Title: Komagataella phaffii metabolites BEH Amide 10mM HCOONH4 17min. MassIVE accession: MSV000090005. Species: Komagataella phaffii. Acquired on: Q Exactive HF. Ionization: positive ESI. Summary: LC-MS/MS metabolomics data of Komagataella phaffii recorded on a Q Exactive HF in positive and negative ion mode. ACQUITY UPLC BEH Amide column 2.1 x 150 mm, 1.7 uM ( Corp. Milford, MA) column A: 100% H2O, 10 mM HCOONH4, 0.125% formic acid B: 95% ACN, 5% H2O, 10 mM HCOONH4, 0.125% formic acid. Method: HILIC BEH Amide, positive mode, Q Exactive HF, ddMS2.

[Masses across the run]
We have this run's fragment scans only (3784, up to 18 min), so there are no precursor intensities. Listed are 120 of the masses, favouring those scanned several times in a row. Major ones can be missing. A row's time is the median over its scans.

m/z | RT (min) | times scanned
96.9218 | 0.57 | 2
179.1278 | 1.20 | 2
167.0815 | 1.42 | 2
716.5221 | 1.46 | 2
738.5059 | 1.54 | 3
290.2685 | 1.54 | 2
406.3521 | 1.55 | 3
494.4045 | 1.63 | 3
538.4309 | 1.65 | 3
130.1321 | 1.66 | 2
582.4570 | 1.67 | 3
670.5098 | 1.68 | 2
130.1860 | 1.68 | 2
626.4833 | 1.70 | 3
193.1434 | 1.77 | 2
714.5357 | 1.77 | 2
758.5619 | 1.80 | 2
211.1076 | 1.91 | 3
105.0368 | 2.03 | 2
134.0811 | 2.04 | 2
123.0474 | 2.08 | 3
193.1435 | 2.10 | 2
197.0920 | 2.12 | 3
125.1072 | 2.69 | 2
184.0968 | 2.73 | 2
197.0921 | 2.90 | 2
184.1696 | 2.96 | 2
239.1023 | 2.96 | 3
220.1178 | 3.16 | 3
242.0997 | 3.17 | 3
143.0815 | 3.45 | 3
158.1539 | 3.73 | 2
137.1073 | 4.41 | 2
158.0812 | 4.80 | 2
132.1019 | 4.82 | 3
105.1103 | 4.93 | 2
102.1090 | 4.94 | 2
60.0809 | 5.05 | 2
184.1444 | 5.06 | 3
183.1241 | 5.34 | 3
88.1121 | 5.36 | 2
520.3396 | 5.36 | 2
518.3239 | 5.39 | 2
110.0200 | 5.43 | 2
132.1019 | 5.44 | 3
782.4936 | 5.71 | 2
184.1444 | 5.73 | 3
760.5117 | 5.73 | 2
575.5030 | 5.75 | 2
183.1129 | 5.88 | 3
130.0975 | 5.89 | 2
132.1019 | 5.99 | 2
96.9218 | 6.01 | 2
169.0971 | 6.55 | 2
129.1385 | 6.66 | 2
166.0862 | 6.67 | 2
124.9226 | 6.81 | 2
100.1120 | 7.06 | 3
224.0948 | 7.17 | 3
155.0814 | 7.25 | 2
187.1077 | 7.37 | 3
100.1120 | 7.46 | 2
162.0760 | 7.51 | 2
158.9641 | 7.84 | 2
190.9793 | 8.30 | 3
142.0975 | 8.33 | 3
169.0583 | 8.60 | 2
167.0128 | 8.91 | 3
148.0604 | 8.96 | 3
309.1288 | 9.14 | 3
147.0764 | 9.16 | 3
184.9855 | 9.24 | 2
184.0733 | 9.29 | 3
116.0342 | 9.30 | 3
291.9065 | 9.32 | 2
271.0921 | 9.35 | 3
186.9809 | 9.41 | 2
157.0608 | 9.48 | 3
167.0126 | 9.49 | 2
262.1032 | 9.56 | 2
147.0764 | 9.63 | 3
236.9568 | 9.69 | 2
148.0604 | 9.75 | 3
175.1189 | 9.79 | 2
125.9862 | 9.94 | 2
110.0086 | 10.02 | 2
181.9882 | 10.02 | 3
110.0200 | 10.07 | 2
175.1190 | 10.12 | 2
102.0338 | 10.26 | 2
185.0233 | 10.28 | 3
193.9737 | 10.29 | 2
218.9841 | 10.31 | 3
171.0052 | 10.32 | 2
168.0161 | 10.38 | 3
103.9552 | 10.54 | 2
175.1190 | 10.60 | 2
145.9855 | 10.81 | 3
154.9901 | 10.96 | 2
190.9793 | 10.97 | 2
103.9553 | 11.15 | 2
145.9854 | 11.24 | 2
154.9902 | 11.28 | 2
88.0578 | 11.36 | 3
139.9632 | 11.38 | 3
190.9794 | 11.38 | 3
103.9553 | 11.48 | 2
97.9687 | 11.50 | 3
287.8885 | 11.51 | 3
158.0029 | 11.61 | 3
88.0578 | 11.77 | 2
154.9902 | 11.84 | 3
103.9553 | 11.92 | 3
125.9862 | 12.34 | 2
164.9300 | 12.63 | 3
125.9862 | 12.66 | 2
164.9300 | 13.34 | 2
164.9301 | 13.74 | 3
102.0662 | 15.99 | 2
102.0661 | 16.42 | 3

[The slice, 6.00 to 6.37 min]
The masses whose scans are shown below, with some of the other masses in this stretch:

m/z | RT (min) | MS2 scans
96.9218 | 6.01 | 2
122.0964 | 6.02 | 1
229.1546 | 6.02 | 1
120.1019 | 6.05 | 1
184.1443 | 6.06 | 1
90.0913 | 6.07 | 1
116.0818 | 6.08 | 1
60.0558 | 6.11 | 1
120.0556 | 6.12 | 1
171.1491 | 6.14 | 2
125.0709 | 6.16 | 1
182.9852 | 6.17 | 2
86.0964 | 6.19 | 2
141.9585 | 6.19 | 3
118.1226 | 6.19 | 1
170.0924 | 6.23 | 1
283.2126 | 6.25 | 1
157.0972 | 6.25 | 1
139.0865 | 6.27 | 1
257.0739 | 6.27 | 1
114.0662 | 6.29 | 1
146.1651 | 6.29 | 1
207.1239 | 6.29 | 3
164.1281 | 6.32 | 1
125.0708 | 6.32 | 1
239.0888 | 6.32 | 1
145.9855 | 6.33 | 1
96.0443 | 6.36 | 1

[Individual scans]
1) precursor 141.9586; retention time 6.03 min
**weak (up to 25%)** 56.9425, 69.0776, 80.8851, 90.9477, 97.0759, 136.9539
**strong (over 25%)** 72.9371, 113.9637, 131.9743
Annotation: Likely inorganic or metal-containing ion. Confidence 0.80.

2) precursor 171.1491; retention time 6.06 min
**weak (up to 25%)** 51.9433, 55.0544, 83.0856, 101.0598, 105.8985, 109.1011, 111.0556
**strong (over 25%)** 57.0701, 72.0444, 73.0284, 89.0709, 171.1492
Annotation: C9H19N2O+; most likely C9H18N2O as [M+H]+. No structure assigned. Confidence 0.92.
Candidates for C9H18N2O [M+H]+, with the chance of each:
- 3-Cyclohexyl-1,1-dimethylurea, CN(C)C(=O)NC1CCCCC1, p=0.15
- other, p=0.85

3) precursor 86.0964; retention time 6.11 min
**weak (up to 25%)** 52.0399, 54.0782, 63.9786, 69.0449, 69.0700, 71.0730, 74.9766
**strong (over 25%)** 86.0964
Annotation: Precursor loses NH3 to 69.0700. C5H12N+; most likely C5H11N as [M+H]+. No structure assigned. Confidence 0.90.
Candidates for C5H11N [M+H]+, with the chance of each:
- 3-methylbut-1-en-1-amine, CC(C)C=CN, p=0.13
- Piperidine, C1CCNCC1, p=0.08
- 3-methylbut-3-en-2-amine, C=C(C)C(C)N, p=0.08
- other, p=0.71

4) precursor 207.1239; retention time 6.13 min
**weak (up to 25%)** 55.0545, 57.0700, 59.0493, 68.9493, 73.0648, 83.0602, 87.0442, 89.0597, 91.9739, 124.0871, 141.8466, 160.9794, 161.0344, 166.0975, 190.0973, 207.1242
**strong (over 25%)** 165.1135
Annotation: Composition C10H15N4O+; not identified further. Confidence 0.99.

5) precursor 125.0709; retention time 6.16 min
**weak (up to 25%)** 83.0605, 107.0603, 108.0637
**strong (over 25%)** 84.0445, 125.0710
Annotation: Composition C6H9N2O+; not identified further. Confidence 1.00.

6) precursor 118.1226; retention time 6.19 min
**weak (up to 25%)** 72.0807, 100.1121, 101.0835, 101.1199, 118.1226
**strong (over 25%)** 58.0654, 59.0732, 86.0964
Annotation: Composition C6H16NO+; not identified further. Confidence 1.00.

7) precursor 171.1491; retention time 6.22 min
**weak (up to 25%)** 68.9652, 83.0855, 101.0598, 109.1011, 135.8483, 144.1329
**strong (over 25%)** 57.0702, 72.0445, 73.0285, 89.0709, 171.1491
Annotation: C9H19N2O+; most likely C9H18N2O as [M+H]+. No structure assigned. Confidence 0.90.
Candidates for C9H18N2O [M+H]+, with the chance of each:
- 3-Cyclohexyl-1,1-dimethylurea, CN(C)C(=O)NC1CCCCC1, p=0.15
- other, p=0.85

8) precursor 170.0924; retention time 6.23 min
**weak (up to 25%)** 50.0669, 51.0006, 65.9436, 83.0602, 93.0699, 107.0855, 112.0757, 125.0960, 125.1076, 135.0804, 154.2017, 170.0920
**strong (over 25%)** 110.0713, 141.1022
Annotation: Precursor loses C2H4O2 to 110.0713. Likely Histidine methyl ester, COC(=O)C(N)Cc1c[nH]cn1 (C7H11N3O2, [M+H]+). Confidence 0.73. Class: Carboxylic acids and derivatives.
Candidates for C7H11N3O2 [M+H]+, with the chance of each:
- Histidine methyl ester, COC(=O)C(N)Cc1c[nH]cn1, p=0.73
- other, p=0.27

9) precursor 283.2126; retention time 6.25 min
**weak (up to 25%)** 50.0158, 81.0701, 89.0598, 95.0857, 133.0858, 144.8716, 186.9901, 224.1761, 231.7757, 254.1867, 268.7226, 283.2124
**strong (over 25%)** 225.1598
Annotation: Fragments with one fitting formula: 81.0701 C6H9+. Formula candidates: C14H27N4O2+ 0.66. Top candidate: [M+H]+ of C14H26N4O2.

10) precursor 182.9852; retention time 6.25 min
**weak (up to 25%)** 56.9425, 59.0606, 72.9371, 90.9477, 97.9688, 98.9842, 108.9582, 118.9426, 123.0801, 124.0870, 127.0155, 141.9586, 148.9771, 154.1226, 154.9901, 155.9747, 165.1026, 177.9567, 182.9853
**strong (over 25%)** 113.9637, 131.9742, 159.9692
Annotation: Likely inorganic or metal-containing ion. Confidence 0.80.

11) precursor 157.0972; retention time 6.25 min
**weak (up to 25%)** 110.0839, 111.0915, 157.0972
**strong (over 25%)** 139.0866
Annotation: Precursor loses H2O to 139.0866, CH2O2 to 111.0915. C7H13N2O2+; most likely C7H12N2O2 as [M+H]+. No structure assigned. Confidence 0.90.

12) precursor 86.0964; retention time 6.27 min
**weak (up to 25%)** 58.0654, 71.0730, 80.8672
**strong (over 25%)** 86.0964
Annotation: Composition C5H12N+; not identified further. Confidence 1.00. Class: Organonitrogen compounds.
Candidates for C5H12N [M]+, with the chance of each:
- n,n,n-trimethylethenaminium, C=C[N+](C)(C)C, p=0.29
- 1,1-dimethylazetidin-1-ium, C[N+]1(C)CCC1, p=0.05
- other, p=0.66

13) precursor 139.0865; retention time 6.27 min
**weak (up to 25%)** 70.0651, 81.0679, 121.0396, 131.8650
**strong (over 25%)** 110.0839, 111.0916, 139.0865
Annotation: Composition C7H11N2O+; not identified further. Confidence 0.99.

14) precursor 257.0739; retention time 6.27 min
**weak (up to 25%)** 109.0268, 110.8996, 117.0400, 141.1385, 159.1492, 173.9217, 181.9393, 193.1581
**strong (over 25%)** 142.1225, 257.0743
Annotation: No confident match or formula.

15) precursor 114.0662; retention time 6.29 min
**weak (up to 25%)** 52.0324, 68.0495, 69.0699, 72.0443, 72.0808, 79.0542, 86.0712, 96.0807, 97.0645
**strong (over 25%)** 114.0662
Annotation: Precursor loses CO to 86.0712. C4H8N3O+; most likely C4H7N3O as [M+H]+. No structure assigned.

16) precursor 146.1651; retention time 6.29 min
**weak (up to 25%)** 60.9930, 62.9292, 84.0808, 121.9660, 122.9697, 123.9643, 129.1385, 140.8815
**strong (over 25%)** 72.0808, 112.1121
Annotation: spermidine, C7H19N3, [M+H]+, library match (level 2). SMILES C(CCN)NCCCCN No standard was run, so an isomer is possible. Class: Organonitrogen compounds.

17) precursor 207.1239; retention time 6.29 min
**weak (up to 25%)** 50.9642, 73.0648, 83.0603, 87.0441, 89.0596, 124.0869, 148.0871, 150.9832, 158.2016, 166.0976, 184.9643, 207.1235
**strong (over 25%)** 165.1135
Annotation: Composition C10H15N4O+; not identified further. Confidence 0.99.

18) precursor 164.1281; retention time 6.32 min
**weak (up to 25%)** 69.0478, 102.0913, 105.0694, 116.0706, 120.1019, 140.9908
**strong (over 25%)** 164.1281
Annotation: C7H18NO3+; most likely C7H17NO3 as [M+H]+. No structure assigned. Confidence 0.79.

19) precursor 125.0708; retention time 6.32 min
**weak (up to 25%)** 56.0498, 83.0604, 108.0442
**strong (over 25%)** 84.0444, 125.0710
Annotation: Composition C6H9N2O+; not identified further. Confidence 1.00.

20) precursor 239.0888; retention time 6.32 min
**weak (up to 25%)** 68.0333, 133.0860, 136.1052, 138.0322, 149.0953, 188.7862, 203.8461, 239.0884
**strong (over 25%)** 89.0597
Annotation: C10H16NaO5+; most likely C10H16O5 as [M+Na]+. No structure assigned. Another ion of the same compound would help confirm this. Confidence 0.75.

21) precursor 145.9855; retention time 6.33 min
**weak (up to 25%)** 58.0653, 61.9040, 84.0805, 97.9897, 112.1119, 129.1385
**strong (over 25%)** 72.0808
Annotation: No confident match or formula.

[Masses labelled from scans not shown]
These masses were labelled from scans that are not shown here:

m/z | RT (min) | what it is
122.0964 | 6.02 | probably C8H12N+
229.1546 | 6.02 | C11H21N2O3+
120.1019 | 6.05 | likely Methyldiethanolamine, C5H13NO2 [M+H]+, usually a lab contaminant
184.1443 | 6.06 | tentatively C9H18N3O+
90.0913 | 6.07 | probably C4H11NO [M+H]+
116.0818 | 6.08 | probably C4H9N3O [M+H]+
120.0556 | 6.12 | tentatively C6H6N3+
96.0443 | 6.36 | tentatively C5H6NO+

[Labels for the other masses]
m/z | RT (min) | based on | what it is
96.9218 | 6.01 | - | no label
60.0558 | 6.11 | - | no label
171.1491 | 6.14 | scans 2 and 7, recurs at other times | probably C9H18N2O [M+H]+ (perhaps background, or a peak's tail)
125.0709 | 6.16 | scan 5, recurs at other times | C6H9N2O+ (perhaps background, or a peak's tail)
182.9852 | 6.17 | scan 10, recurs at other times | probably an inorganic or metal-containing ion (perhaps background, or a peak's tail)
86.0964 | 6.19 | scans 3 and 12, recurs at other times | probably C5H11N [M+H]+ (perhaps background, or a peak's tail)
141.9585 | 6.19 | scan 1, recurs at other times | probably an inorganic or metal-containing ion (perhaps background, or a peak's tail)
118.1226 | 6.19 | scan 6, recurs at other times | C6H16NO+ (perhaps background, or a peak's tail)
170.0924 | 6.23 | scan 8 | likely Histidine methyl ester, C7H11N3O2 [M+H]+
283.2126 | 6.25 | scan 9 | no label
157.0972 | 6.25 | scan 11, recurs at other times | probably C7H12N2O2 [M+H]+ (perhaps background, or a peak's tail)
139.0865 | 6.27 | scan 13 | C7H11N2O+
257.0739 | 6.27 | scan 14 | no label
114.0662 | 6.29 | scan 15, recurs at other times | probably C4H7N3O [M+H]+ (perhaps background, or a peak's tail)
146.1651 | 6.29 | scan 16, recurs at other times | putatively spermidine, C7H19N3 [M+H]+ (perhaps background, or a peak's tail)
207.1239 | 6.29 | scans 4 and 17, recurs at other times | C10H15N4O+ (perhaps background, or a peak's tail)
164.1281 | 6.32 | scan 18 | probably C7H17NO3 [M+H]+
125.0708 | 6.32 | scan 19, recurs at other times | C6H9N2O+ (perhaps background, or a peak's tail)
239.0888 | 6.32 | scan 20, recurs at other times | probably C10H16O5 [M+Na]+ (perhaps background, or a peak's tail)
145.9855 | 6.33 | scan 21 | no label